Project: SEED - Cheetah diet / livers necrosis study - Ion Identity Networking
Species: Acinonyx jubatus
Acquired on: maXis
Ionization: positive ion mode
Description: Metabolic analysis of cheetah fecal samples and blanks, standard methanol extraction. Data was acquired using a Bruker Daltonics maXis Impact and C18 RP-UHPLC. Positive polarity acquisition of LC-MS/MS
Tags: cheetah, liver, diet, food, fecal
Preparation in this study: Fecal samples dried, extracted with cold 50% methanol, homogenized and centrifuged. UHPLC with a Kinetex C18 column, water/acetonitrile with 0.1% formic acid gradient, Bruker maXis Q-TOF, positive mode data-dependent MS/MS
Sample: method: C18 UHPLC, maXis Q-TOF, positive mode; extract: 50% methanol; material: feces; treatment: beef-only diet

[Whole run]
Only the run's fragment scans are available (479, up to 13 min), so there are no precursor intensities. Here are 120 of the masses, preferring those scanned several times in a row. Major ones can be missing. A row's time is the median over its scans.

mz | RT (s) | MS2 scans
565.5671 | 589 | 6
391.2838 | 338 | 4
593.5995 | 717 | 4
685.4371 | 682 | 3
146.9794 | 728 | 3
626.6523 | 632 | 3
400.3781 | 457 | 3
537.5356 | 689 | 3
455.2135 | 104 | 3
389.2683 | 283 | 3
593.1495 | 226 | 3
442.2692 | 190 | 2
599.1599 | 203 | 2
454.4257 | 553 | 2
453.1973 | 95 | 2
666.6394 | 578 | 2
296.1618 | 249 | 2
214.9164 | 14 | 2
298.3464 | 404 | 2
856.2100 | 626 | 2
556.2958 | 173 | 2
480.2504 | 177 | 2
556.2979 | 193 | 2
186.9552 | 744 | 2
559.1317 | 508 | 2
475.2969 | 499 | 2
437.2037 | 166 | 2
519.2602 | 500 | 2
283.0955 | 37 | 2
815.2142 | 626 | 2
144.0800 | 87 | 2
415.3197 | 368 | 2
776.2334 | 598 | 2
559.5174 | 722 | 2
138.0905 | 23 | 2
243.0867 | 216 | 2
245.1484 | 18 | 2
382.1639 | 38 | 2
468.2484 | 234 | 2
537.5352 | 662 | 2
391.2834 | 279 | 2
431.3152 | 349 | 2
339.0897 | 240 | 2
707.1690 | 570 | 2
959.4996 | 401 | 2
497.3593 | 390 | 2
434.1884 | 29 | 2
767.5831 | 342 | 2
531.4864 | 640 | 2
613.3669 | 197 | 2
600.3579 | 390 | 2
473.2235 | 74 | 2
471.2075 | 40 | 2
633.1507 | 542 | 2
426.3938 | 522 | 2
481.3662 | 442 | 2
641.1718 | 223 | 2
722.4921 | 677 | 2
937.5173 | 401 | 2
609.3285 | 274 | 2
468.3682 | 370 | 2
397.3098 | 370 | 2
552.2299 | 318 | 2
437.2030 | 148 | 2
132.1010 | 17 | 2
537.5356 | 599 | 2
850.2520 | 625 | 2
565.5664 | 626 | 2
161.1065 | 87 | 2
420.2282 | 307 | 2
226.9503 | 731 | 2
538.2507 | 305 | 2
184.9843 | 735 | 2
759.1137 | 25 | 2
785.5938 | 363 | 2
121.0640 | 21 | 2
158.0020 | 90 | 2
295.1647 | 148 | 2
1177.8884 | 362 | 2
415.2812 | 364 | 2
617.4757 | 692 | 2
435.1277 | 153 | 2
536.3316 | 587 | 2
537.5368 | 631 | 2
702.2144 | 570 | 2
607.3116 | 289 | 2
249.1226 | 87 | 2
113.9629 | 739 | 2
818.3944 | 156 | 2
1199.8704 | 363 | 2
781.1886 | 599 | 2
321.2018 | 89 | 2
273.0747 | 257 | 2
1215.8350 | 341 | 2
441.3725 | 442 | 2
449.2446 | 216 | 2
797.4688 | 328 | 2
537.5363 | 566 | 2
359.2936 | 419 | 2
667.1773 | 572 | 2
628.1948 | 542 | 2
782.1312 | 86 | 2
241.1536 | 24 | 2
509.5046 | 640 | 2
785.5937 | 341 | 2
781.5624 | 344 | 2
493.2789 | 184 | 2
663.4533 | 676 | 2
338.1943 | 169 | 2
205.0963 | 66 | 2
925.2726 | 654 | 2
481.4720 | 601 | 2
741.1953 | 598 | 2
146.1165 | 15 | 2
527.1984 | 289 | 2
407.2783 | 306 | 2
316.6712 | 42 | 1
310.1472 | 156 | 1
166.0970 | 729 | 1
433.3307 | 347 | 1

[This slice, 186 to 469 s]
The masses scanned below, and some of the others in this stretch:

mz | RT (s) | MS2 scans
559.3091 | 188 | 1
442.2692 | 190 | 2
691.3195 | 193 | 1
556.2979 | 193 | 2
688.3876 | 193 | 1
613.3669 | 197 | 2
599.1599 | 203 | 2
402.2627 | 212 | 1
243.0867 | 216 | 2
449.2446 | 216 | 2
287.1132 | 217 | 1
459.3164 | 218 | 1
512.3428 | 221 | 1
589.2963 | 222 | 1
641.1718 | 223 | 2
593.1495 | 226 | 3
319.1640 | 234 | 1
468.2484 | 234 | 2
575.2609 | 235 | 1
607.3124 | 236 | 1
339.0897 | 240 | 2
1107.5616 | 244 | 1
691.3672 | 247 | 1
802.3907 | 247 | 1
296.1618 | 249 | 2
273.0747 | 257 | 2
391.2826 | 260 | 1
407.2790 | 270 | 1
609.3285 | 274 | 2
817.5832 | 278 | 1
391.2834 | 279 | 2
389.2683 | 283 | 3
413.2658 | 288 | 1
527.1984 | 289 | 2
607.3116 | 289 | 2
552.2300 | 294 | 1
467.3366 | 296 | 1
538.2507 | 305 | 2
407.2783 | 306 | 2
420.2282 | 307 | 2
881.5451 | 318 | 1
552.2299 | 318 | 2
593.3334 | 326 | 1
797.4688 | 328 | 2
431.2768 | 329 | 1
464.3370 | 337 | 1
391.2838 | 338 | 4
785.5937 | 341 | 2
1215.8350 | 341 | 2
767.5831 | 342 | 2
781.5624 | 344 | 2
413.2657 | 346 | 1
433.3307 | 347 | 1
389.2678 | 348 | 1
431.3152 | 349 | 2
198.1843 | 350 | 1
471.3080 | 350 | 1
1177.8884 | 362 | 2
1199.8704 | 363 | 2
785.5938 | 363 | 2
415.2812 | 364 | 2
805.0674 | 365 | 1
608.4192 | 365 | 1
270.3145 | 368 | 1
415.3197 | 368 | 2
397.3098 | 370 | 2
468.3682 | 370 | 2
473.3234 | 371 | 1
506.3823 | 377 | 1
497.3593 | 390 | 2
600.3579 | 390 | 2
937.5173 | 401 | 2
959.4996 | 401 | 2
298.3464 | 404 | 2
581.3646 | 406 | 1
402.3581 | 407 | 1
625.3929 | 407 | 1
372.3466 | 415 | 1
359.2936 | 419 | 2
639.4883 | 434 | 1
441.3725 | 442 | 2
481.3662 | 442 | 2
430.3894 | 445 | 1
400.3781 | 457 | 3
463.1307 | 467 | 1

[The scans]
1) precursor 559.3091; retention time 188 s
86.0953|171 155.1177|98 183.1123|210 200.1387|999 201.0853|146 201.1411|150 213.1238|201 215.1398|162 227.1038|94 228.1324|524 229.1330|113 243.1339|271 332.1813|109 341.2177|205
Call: C24H43N6O9+; most likely C24H42N6O9 as [M+H]+. No structure assigned. (p = 0.90).
Annotated peaks:
  228.1324: C10H18N3O3+
  213.1238: C10H17N2O3+
  201.0853: C8H13N2O4+
  200.1387: C9H18N3O2+
  183.1123: C9H15N2O2+
  155.1177: C8H15N2O+
  86.0953: C5H12N+

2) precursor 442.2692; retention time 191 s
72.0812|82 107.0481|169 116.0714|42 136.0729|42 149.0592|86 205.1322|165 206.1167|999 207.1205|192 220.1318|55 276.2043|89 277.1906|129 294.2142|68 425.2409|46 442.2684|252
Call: C25H36N3O4+; most likely C25H35N3O4 as [M+H]+. No structure assigned. (p = 0.84). Class: Phenols.
Candidates for C25H35N3O4 [M+H]+, with the chance of each:
  NCCCCN(CCCNC(=O)CCc1ccc(O)cc1)C(=O)CCc1ccc(O)cc1 (in silico): 11%
  O=C(CCc1ccc(O)cc1)NCCCCNCCCNC(=O)CCc1ccc(O)cc1 (in silico): 5%
  something else: 84%
Annotated peaks:
  442.2684: C25H36N3O4+ precursor
  425.2409: C25H33N2O4+ loss of NH3
  294.2142: C16H28N3O2+
  277.1906: C16H25N2O2+
  276.2043: C16H26N3O+
  220.1318: C13H18NO2+
  206.1167: C12H16NO2+
  205.1322: C12H17N2O+
  149.0592: C9H9O2+
  116.0714: C5H10NO2+
  107.0481: C7H7O+
  72.0812: C4H10N+

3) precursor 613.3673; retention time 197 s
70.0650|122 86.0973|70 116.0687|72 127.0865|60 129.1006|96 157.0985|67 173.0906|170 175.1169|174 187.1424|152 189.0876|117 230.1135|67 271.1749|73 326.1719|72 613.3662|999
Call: C27H49N8O8+; most likely C27H48N8O8 as [M+H]+. No structure assigned. (p = 0.77).
Annotated peaks:
  613.3662: C27H49N8O8+ precursor
  271.1749: C12H23N4O3+
  187.1424: C9H19N2O2+
  173.0906: C7H13N2O3+
  129.1006: C6H13N2O+
  127.0865: C6H11N2O+
  86.0973: C5H12N+
  70.0650: C4H8N+

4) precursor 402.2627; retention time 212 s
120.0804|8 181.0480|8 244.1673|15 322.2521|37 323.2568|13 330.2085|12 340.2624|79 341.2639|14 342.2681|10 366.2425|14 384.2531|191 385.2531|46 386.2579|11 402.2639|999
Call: C24H36NO4+; most likely C24H35NO4 as [M+H]+. No structure assigned. (p = 0.86).
Annotated peaks:
  402.2639: C24H36NO4+ precursor
  384.2531: C24H34NO3+ loss of H2O
  366.2425: C24H32NO2+ loss of 2 H2O
  340.2624: C23H34NO+ loss of CH2O3
  322.2521: C23H32N+ loss of CH4O4
  244.1673: C16H22NO+
  181.0480: C9H9O4+
  120.0804: C8H10N+

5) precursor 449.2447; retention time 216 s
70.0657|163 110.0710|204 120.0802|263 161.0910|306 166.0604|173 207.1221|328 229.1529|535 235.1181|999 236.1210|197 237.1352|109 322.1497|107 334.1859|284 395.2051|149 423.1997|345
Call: Probably not a sample metabolite as such: magnesium adduct ion, MgC17H37N4O8+. (p = 0.81)

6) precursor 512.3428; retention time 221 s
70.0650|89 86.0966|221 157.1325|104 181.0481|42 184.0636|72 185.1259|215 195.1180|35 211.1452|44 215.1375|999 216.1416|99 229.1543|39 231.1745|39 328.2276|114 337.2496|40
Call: C25H46N5O6+; most likely C25H45N5O6 as [M+H]+. No structure assigned. (p = 0.94). Class: Polypeptides.
Annotated peaks:
  215.1375: C10H19N2O3+
  211.1452: C16H19+
  181.0481: C9H9O4+
  157.1325: C8H17N2O+
  86.0966: C5H12N+
  70.0650: C4H8N+

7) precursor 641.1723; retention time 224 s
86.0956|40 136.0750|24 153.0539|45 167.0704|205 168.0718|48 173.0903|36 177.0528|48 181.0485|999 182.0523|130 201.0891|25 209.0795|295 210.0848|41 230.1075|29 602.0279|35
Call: Tentative composition C28H33O17+. (p = 0.67).
Annotated peaks:
  209.0795: C11H13O4+
  181.0485: C9H9O4+
  177.0528: C10H9O3+
  167.0704: C9H11O3+
  153.0539: C8H9O3+

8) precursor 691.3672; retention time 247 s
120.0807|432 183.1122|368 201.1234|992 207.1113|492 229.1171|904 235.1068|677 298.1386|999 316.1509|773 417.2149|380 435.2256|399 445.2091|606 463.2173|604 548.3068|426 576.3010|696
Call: C33H51N6O10+; most likely C33H50N6O10 as [M+H]+. No structure assigned. (p = 0.99). Class: Polypeptides.
Candidates for C33H50N6O10 [M+H]+, with the chance of each:
  CCC(C)C(NC(=O)C(Cc1ccccc1)NC(=O)C(CO)NC(=O)C(CC(C)C)NC(=O)C(N)CC(=O)O)C(=O)N1CCCC1C(=O)O (in silico): 7%
  CCC(C)C(NC(=O)C(N)CC(=O)O)C(=O)NC(CO)C(=O)NC(Cc1ccccc1)C(=O)NC(C(=O)N1CCCC1C(=O)O)C(C)CC (in silico): 4%
  something else: 89%
Annotated peaks:
  576.3010: C28H42N5O8+
  463.2173: C22H31N4O7+
  445.2091: C22H29N4O6+
  435.2256: C26H31N2O4+
  417.2149: C14H33N4O10+
  298.1386: C13H20N3O5+
  235.1068: C12H15N2O3+
  207.1113: C11H15N2O2+
  201.1234: C9H17N2O3+
  183.1122: C9H15N2O2+
  120.0807: C8H10N+

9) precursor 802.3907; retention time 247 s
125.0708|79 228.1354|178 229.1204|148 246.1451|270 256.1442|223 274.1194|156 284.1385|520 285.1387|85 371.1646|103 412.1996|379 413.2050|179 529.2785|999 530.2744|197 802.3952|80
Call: C40H52N9O9+; most likely C40H51N9O9 as [M+H]+. No structure assigned. (p = 0.91).
Candidates for C40H51N9O9 [M+H]+, with the chance of each:
  CC(C)C(NC(=O)C(CCC(N)=O)NC(=O)C(Cc1c[nH]c2ccccc12)NC(=O)C1CCCN1C(=O)C(Cc1c[nH]c2ccccc12)NC(=O)C(N)CO)C(=O)O (in silico): 18%
  something else: 82%
Annotated peaks:
  229.1204: C15H17O2+
  125.0708: C6H9N2O+

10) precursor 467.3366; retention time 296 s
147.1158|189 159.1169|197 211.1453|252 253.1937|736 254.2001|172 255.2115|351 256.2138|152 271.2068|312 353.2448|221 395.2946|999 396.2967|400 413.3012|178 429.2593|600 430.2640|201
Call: C27H47O6+; most likely C27H46O6 as [M+H]+. No structure assigned. (p = 0.93). Class: Steroids and steroid derivatives.
Candidates for C27H46O6 [M+H]+, with the chance of each:
  CC(CCC(O)C(C)C1CCC2C3C(O)CC4CC(O)CCC4(C)C3CC(O)C12C)C(=O)O: 8%
  CC(CC(O)CC(C)C1CCC2C3C(O)CC4CC(O)CCC4(C)C3CC(O)C12C)C(=O)O: 7%
  CC(CCC(O)C(C)C1C(O)CC2C3C(O)CC4CC(O)CCC4(C)C3CCC21C)C(=O)O: 6%
  CC(CCCC(C)C1CCC2C3C(O)CC4CC(O)CC(O)C4(C)C3CC(O)C12C)C(=O)O: 5%
  something else: 74%
Annotated peaks:
  413.3012: C27H41O3+ loss of 3 H2O
  395.2946: C27H39O2+
  353.2448: C24H33O2+
  255.2115: C19H27+
  253.1937: C19H25+
  211.1453: C16H19+
  159.1169: C12H15+
  147.1158: C11H15+

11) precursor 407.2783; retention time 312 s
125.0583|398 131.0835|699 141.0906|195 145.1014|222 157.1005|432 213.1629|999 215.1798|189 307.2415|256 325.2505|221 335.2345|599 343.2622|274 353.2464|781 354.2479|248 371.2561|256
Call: C24H39O5+; most likely C24H38O5 as [M+H]+. No structure assigned. (p = 0.87). Class: Steroids and steroid derivatives.
Candidates for C24H38O5 [M+H]+, with the chance of each:
  CC(CCC(=O)O)C1CCC2C3C(=CC(O)C12C)C1(C)CCC(O)CC1CC3O: 10%
  3alpha,12beta-Dihydroxy-11-oxo-5beta-cholan-24-oic Acid, CC(CCC(=O)O)C1CCC2C3CCC4CC(O)CCC4(C)C3C(=O)C(O)C12C: 6%
  CC(CCC(=O)O)C1CCC2C3C(O)CC4CC(O)CCC4(C)C3C(=O)CC12C: 3%
  something else: 81%
Annotated peaks:
  371.2561: C24H35O3+ loss of 2 H2O
  353.2464: C24H33O2+ loss of 3 H2O
  343.2622: C23H35O2+ loss of CH2O2 + H2O
  335.2345: C24H31O+
  325.2505: C23H33O+
  307.2415: C23H31+
  215.1798: C16H23+
  213.1629: C16H21+
  157.1005: C12H13+
  145.1014: C11H13+
  141.0906: C8H13O2+
  131.0835: C10H11+
  125.0583: C7H9O2+

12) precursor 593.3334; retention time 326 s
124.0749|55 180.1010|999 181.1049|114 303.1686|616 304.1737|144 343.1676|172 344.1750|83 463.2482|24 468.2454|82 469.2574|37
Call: [M+H]+ of C33H44N4O6; best candidate, uncertain: Urobilinogen, CCC1=C(C)C(Cc2[nH]c(Cc3[nH]c(CC4NC(=O)C(C)=C4CC)c(C)c3CCC(=O)O)c(CCC(=O)O)c2C)NC1=O. (p = 0.65). Class: Tetrapyrroles and derivatives.
Candidates for C33H44N4O6 [M+H]+, with the chance of each:
  Urobilinogen, CCC1=C(C)C(Cc2[nH]c(Cc3[nH]c(CC4NC(=O)C(C)=C4CC)c(C)c3CCC(=O)O)c(CCC(=O)O)c2C)NC1=O: 65%
  CCC1=C(C)C(Cc2[nH]c(Cc3[nH]c(CC4NC(=O)C(CC)=C4C)c(C)c3CCC(=O)O)c(CCC(=O)O)c2C)NC1=O: 6%
  something else: 29%
Annotated peaks:
  468.2454: C26H34N3O5+
  344.1750: C22H22N3O+
  343.1676: C24H23O2+
  303.1686: C17H23N2O3+
  180.1010: C10H14NO2+
  124.0749: C7H10NO+

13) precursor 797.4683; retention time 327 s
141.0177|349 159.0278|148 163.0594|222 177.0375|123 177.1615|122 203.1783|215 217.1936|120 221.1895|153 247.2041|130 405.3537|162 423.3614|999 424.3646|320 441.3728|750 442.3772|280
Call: Tentatively Soyasaponin III, CC1(C)CC(O)C2(C)CCC3(C)C(=CCC4C5(C)CCC(OC6OC(C(=O)O)C(O)C(O)C6OC6OC(CO)C(O)C(O)C6O)C(C)(CO)C5CCC43C)C2C1 or a related isomer (C42H68O14, [M+H]+). (p = 0.69). Class: Prenol lipids.
Annotated peaks:
  441.3728: C30H49O2+
  423.3614: C30H47O+
  405.3537: C23H49O5+
  247.2041: C17H27O+
  221.1895: C15H25O+
  217.1936: C16H25+
  203.1783: C15H23+
  177.1615: C13H21+
  177.0375: C6H9O6+
  163.0594: C6H11O5+
  159.0278: C6H7O5+
  141.0177: C6H5O4+

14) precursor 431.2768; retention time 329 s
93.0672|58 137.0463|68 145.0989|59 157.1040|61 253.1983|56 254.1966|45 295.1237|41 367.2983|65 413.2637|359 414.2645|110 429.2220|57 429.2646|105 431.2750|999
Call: Tentative composition C24H40NaO5+. A better scan would help confirm this.

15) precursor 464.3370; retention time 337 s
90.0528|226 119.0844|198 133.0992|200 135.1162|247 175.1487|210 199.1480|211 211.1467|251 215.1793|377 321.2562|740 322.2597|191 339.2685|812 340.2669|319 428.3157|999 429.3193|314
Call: [M+H]+, C27H45NO5, CC(NC(=O)CCC(C)C1CCC2C3CCC4CC(O)CCC4(C)C3CC(O)C12C)C(=O)O, Ala-DCA [level 2] The isomer CC(CCC(=O)N(C)CC(=O)O)C1CCC2C3CCC4CC(O)CCC4(C)C3CC(O)C12C fits about as well.
Annotated peaks:
  428.3157: C27H42NO3+ loss of 2 H2O
  339.2685: C24H35O+
  321.2562: C24H33+
  215.1793: C16H23+
  211.1467: C16H19+
  199.1480: C15H19+
  175.1487: C13H19+
  135.1162: C10H15+
  133.0992: C10H13+
  119.0844: C9H11+

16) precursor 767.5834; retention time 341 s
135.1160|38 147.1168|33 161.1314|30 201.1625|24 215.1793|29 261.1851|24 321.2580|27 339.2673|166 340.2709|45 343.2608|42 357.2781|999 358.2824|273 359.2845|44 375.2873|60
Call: C48H79O7+; most likely C48H78O7 as [M+H]+. No structure assigned. (p = 0.91). Class: Steroids and steroid derivatives.
Candidates for C48H78O7 [M+H]+, with the chance of each:
  CC(CCC(=O)OC1CCC2(C)C(C1)CC(O)C1C2CCC2(C)C(C(C)CCC(=O)O)CCC12)C1CCC2C3C(O)CC4CC(O)CCC4(C)C3CCC12C: 12%
  CC(CCC(=O)OC1CCC2(C)C(CCC3C2CC(O)C2(C)C(C(C)CCC(=O)O)CCC32)C1)C1CCC2C3CCC4CC(O)CCC4(C)C3CC(O)C12C: 8%
  CC(CCC(=O)O)C1CCC2C3C(O)CC4CC(OC(=O)CCC(C)C5CCC6C7CCC8CC(O)CCC8(C)C7CC(O)C56C)CCC4(C)C3CCC12C: 3%
  CC(CCC(=O)OC1CCC2(C)C(C1)CC(O)C1C2CCC2(C)C(C(C)CCC(=O)O)CCC12)C1CCC2C3CC(O)C4CC(O)CCC4(C)C3CCC12C: 3%
  CC(CCC(=O)OC1CC2CC(O)CCC2(C)C2CCC3(C)C(C(C)CCC(=O)O)CCC3C12)C1CCC2C3C(O)CC4CC(O)CCC4(C)C3CCC12C: 3%
  something else: 71%
Annotated peaks:
  375.2873: C24H39O3+
  357.2781: C24H37O2+
  343.2608: C23H35O2+
  339.2673: C24H35O+

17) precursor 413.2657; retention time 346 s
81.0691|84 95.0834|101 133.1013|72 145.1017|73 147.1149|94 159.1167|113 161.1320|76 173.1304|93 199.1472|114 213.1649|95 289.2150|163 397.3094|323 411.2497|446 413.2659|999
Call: C24H38NaO4+; most likely C24H38O4 as [M+Na]+. No structure assigned. A better scan would help confirm this. (p = 0.79).
Candidates for C24H38O4 [M+Na]+, with the chance of each:
  Apocholic acid, CC(CCC(=O)O)C1CCC2=C3CCC4CC(O)CCC4(C)C3CC(O)C21C: 24%
  3beta,12alpha-Dihydroxychol-5-en-24-oic Acid, CC(CCC(=O)O)C1CCC2C3CC=C4CC(O)CCC4(C)C3CC(O)C12C: 4%
  3alpha,12beta-Dihydroxy-5beta-chol-6-en-24-oic Acid, CC(CCC(=O)O)C1CCC2C3C=CC4CC(O)CCC4(C)C3CC(O)C12C: 3%
  something else: 69%
Annotated peaks:
  413.2659: C24H38NaO4+ precursor
  289.2150: C19H29O2+
  199.1472: C15H19+
  161.1320: C12H17+
  159.1167: C12H15+
  145.1017: C11H13+
  133.1013: C10H13+
  81.0691: C6H9+

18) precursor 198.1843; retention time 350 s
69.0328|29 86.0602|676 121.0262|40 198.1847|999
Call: C12H24NO+; most likely C12H23NO as [M+H]+. No structure assigned. (p = 0.88).
Candidates for C12H23NO [M+H]+, with the chance of each:
  N-Octyl-2-pyrrolidone, CCCCCCCCN1CCCC1=O: 35%
  N-octylbut-2-enamide, CC=CC(=O)NCCCCCCCC: 5%
  something else: 60%
Annotated peaks:
  198.1847: C12H24NO+ precursor
  86.0602: C4H8NO+
  69.0328: C4H5O+

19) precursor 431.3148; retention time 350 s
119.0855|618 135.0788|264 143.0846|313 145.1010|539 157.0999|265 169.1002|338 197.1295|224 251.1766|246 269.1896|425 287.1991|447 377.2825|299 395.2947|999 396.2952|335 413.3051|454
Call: Composition C27H43O4+; not identified further. (p = 0.97). Class: Steroids and steroid derivatives. A better scan would help confirm this.
Annotated peaks:
  413.3051: C27H41O3+ loss of H2O
  395.2947: C27H39O2+ loss of 2 H2O
  377.2825: C27H37O+ loss of 3 H2O
  287.1991: C19H27O2+
  269.1896: C19H25O+
  169.1002: C13H13+
  157.0999: C12H13+
  145.1010: C11H13+
  143.0846: C11H11+
  135.0788: C9H11O+
  119.0855: C9H11+

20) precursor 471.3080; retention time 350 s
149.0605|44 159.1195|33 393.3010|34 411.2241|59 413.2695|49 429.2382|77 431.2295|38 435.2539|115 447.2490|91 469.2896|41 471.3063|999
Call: Tentative composition C27H44NaO5+. Another ion of the same compound would help confirm this.

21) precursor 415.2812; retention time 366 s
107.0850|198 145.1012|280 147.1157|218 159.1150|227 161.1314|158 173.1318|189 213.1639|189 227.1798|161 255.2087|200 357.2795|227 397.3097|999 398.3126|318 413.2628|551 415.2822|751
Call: Composition C24H40NaO4+; not identified further. (p = 1.00).
Annotated peaks:
  415.2822: C24H40NaO4+ precursor
  357.2795: C24H37O2+
  227.1798: C17H23+
  213.1639: C16H21+
  173.1318: C13H17+
  161.1314: C12H17+
  159.1150: C12H15+
  147.1157: C11H15+
  145.1012: C11H13+
  107.0850: C8H11+

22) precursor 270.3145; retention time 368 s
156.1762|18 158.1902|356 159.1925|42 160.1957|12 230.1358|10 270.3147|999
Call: Likely Dimethyldioctylammonium, CCCCCCCC[N+](C)(C)CCCCCCCC (C18H40N, [M]+). (p = 0.83). Class: Organonitrogen compounds.
Candidates for C18H40N [M]+, with the chance of each:
  Dimethyldioctylammonium, CCCCCCCC[N+](C)(C)CCCCCCCC: 83%
  something else: 17%
Annotated peaks:
  270.3147: C18H40N+ precursor
  158.1902: C10H24N+

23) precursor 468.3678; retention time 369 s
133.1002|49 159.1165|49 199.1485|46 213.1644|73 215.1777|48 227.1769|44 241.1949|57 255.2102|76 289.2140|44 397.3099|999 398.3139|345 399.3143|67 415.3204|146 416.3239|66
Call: C27H46O5, [M+NH4]+: trihydroxycholestanoic acid or an isomer (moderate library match). CC(CCCC(C)C1CCC2C3C(O)CC4CC(O)CCC4(C)C3CC(O)C12C)C(=O)O. Class: Lipids and lipid-like molecules > Steroids and steroid derivatives.
Annotated peaks:
  415.3204: C27H43O3+ loss of 2 H2O + NH3
  397.3099: C27H41O2+
  255.2102: C19H27+
  241.1949: C18H25+
  227.1769: C17H23+
  215.1777: C16H23+
  213.1644: C16H21+
  199.1485: C15H19+
  159.1165: C12H15+
  133.1002: C10H13+

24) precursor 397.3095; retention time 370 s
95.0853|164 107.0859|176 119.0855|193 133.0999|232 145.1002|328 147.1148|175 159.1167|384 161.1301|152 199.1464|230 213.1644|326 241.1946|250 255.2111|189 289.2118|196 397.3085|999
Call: C27H41O2+; most likely C27H44O4 as [M+H-2H2O]+. No structure assigned. (p = 0.77). Class: Steroids and steroid derivatives.
Annotated peaks:
  397.3085: C27H41O2+ precursor
  255.2111: C19H27+
  241.1946: C18H25+
  213.1644: C16H21+
  199.1464: C15H19+
  159.1167: C12H15+
  147.1148: C11H15+
  145.1002: C11H13+
  133.0999: C10H13+
  119.0855: C9H11+
  107.0859: C8H11+
  95.0853: C7H11+

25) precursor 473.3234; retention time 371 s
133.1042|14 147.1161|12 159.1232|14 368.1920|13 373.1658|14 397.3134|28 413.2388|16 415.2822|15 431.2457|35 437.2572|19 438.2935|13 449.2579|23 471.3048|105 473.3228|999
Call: Appears at about the same time as scan 23, and together they fit one molecule, C27H46O5, as [M+NH4]+ there and [M+Na]+ here. The ion is then C27H46NaO5+.

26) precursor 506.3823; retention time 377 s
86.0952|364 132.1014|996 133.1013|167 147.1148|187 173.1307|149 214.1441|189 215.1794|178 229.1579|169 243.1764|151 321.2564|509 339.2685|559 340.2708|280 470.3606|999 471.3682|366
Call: [M+H]+ of C30H51NO5; probably leucinodeoxycholic acid, CC(C)CC(NC(=O)CCC(C)C1CCC2C3CCC4CC(O)CCC4(C)C3CC(O)C12C)C(=O)O or a near isomer. (p = 0.74). Class: Steroids and steroid derivatives.
Annotated peaks:
  470.3606: C30H48NO3+ loss of 2 H2O
  229.1579: C16H21O+
  215.1794: C16H23+
  214.1441: C11H20NO3+
  173.1307: C13H17+
  147.1148: C11H15+
  133.1013: C10H13+
  132.1014: C6H14NO2+
  86.0952: C5H12N+

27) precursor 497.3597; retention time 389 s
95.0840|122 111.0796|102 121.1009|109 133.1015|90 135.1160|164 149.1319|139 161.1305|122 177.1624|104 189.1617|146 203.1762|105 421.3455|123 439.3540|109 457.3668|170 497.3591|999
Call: Tentative composition C32H49O4+. (p = 0.80).
Annotated peaks:
  497.3591: C32H49O4+ precursor
  439.3540: C30H47O2+ loss of C2H2O2
  421.3455: C30H45O+ loss of C2H4O3
  189.1617: C14H21+
  177.1624: C13H21+
  161.1305: C12H17+
  149.1319: C11H17+
  135.1160: C10H15+
  133.1015: C10H13+
  121.1009: C9H13+
  111.0796: C7H11O+
  95.0840: C7H11+

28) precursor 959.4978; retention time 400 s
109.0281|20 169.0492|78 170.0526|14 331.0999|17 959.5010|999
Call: Tentative composition C49H76NaO17+. A better scan would help confirm this. (p = 0.83).
Annotated peaks:
  959.5010: C49H76NaO17+ precursor
  169.0492: C8H9O4+
  109.0281: C6H5O2+

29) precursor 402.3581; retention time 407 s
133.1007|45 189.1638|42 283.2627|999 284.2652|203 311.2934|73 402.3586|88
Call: Composition C23H48NO4+; not identified further. A better scan would help confirm this. (p = 0.91).
Annotated peaks:
  402.3586: C23H48NO4+ precursor
  311.2934: C20H39O2+ loss of C3H9NO2
  283.2627: C18H35O2+
  189.1638: C14H21+
  133.1007: C10H13+

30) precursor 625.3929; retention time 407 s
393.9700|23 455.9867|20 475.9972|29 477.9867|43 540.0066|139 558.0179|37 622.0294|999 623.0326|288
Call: Tentative composition C34H57O10+. The call may need more than this one scan. Much of the strong signal is not assigned to this ion.

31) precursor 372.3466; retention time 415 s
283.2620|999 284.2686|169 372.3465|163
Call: [M]+ of C22H46NO3; probably 2-hexadecanoyloxyethyl-(2-hydroxyethyl)-dimethylazanium, CCCCCCCCCCCCCCCC(=O)OCC[N+](C)(C)CCO or a near isomer. (p = 0.82).
Annotated peaks:
  372.3465: C22H46NO3+ precursor
  283.2620: C18H35O2+ loss of C4H11NO

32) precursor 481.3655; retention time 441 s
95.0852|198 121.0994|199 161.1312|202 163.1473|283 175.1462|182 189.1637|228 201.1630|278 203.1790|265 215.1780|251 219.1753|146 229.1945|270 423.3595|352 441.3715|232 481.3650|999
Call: C30H50NaO3+; most likely C30H50O3 as [M+Na]+. No structure assigned. A better scan would help confirm this. (p = 0.81).
Annotated peaks:
  481.3650: C30H50NaO3+ precursor
  229.1945: C17H25+
  215.1780: C16H23+
  203.1790: C15H23+
  201.1630: C15H21+
  189.1637: C14H21+
  163.1473: C12H19+
  161.1312: C12H17+
  95.0852: C7H11+

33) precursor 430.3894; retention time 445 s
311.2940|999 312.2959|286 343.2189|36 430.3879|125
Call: Composition C25H52NO4+; not identified further. (p = 0.98).
Annotated peaks:
  430.3879: C25H52NO4+ precursor
  311.2940: C20H39O2+

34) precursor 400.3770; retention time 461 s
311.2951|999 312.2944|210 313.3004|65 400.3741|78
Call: Tentatively 2-hydroxyethyl-dimethyl-(2-octadecanoyloxyethyl)azanium, CCCCCCCCCCCCCCCCCC(=O)OCC[N+](C)(C)CCO or a related isomer (C24H50NO3, [M]+). (p = 0.59).
Annotated peaks:
  400.3741: C24H50NO3+ precursor
  311.2951: C20H39O2+ loss of C4H11NO

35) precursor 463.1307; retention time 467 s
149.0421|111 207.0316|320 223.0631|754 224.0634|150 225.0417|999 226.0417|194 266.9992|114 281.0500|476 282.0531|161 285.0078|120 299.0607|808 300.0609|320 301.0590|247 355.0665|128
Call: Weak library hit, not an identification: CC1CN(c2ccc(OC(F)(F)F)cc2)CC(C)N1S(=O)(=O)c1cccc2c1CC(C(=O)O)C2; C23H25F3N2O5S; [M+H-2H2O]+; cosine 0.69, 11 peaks.

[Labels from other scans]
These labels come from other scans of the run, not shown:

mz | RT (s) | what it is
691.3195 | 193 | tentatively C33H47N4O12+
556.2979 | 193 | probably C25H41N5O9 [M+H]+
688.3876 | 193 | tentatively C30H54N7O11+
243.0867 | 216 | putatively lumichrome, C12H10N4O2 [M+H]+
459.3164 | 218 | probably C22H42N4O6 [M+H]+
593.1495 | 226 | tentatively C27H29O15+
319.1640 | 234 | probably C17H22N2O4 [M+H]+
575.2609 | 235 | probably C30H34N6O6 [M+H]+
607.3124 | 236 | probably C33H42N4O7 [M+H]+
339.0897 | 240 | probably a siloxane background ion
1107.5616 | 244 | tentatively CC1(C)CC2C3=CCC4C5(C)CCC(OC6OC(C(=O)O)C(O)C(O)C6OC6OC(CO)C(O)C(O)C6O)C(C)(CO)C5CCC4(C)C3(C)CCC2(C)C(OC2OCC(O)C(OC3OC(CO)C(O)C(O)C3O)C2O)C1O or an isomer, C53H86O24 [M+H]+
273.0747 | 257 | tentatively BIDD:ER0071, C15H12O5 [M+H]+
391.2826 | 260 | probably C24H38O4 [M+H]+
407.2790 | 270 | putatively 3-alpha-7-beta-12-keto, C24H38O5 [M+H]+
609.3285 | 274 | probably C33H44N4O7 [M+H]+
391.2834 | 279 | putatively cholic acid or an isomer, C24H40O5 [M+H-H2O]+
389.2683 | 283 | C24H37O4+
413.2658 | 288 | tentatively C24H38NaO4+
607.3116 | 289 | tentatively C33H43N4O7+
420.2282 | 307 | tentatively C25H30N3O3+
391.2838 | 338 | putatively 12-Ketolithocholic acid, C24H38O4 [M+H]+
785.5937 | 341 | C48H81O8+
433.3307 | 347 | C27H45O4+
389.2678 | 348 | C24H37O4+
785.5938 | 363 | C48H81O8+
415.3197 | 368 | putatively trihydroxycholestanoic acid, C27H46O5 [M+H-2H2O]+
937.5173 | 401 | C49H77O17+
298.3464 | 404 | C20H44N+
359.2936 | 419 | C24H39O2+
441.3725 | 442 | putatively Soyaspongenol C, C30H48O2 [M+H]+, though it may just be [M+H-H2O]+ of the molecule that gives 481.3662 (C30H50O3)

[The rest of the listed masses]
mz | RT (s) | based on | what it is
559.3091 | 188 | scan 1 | probably C24H42N6O9 [M+H]+
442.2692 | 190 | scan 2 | probably C25H35N3O4 [M+H]+
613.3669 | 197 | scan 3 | probably C27H48N8O8 [M+H]+
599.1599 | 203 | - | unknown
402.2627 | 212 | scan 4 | probably C24H35NO4 [M+H]+
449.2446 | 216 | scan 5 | probably a magnesium adduct ion
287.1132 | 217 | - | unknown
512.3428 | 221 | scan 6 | probably C25H45N5O6 [M+H]+
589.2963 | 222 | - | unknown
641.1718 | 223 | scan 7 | tentatively C28H33O17+
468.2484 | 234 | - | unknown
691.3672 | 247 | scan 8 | probably C33H50N6O10 [M+H]+
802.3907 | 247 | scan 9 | probably C40H51N9O9 [M+H]+
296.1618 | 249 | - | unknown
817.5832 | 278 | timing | probably [2M+H]+ of the molecule that gives 391.2834 (putatively cholic acid or an isomer)
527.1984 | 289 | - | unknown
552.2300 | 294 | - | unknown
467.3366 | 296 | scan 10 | probably C27H46O6 [M+H]+
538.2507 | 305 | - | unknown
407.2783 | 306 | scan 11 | probably C24H38O5 [M+H]+
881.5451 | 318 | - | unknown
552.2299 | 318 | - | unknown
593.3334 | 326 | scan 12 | tentatively Urobilinogen, C33H44N4O6 [M+H]+
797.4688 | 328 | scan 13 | tentatively Soyasaponin III or an isomer, C42H68O14 [M+H]+
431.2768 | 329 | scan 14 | tentatively C24H40NaO5+
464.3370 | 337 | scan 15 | putatively Ala-DCA or an isomer, C27H45NO5 [M+H]+
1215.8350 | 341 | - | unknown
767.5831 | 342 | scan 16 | probably C48H78O7 [M+H]+
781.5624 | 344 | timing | probably [2M+H]+ of the molecule that gives 413.2657 (C24H38O4)
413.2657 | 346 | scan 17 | probably C24H38O4 [M+Na]+
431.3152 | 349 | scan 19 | probably C27H43O4+
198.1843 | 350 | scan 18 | probably C12H23NO [M+H]+
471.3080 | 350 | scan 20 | tentatively C27H44NaO5+
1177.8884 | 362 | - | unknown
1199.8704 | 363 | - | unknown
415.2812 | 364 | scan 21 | C24H40NaO4+
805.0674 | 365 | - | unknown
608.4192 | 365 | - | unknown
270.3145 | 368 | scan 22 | likely Dimethyldioctylammonium, C18H40N [M]+, usually a lab contaminant
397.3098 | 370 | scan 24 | probably C27H44O4 [M+H-2H2O]+
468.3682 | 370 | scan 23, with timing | probably [M+NH4]+ of the molecule that gives 415.3197 (putatively trihydroxycholestanoic acid)
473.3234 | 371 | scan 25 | tentatively C27H46NaO5+
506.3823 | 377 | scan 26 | likely leucinodeoxycholic acid or an isomer, C30H51NO5 [M+H]+
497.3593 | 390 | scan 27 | tentatively C32H49O4+
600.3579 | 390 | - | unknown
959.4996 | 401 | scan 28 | tentatively C49H76NaO17+
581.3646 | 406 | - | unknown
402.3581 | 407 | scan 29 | probably C23H48NO4+
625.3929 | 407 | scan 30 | tentatively C34H57O10+ (the spectrum may be mixed)
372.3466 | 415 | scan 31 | likely 2-hexadecanoyloxyethyl-(2-hydroxyethyl)-dimethylazanium or an isomer, C22H46NO3 [M]+
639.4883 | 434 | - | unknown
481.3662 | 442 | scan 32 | probably C30H50O3 [M+Na]+
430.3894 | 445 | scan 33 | C25H52NO4+
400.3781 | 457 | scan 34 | tentatively 2-hydroxyethyl-dimethyl-(2-octadecanoyloxyethyl)azanium or an isomer, C24H50NO3 [M]+, usually a lab contaminant
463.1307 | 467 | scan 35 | unknown

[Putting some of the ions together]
- At 279 s, 2 masses probably come from one molecule, putatively cholic acid or an isomer (C24H40O5): 391.2834 [M+H-H2O]+ and 817.5832 [2M+H]+.
- At 346 s, 2 masses probably come from one molecule, C24H38O4: 413.2657 [M+Na]+ and 781.5624 [2M+H]+.
- At 368 s, 2 masses probably come from one molecule, putatively trihydroxycholestanoic acid (C27H46O5): 415.3197 [M+H-2H2O]+ and 468.3682 [M+NH4]+.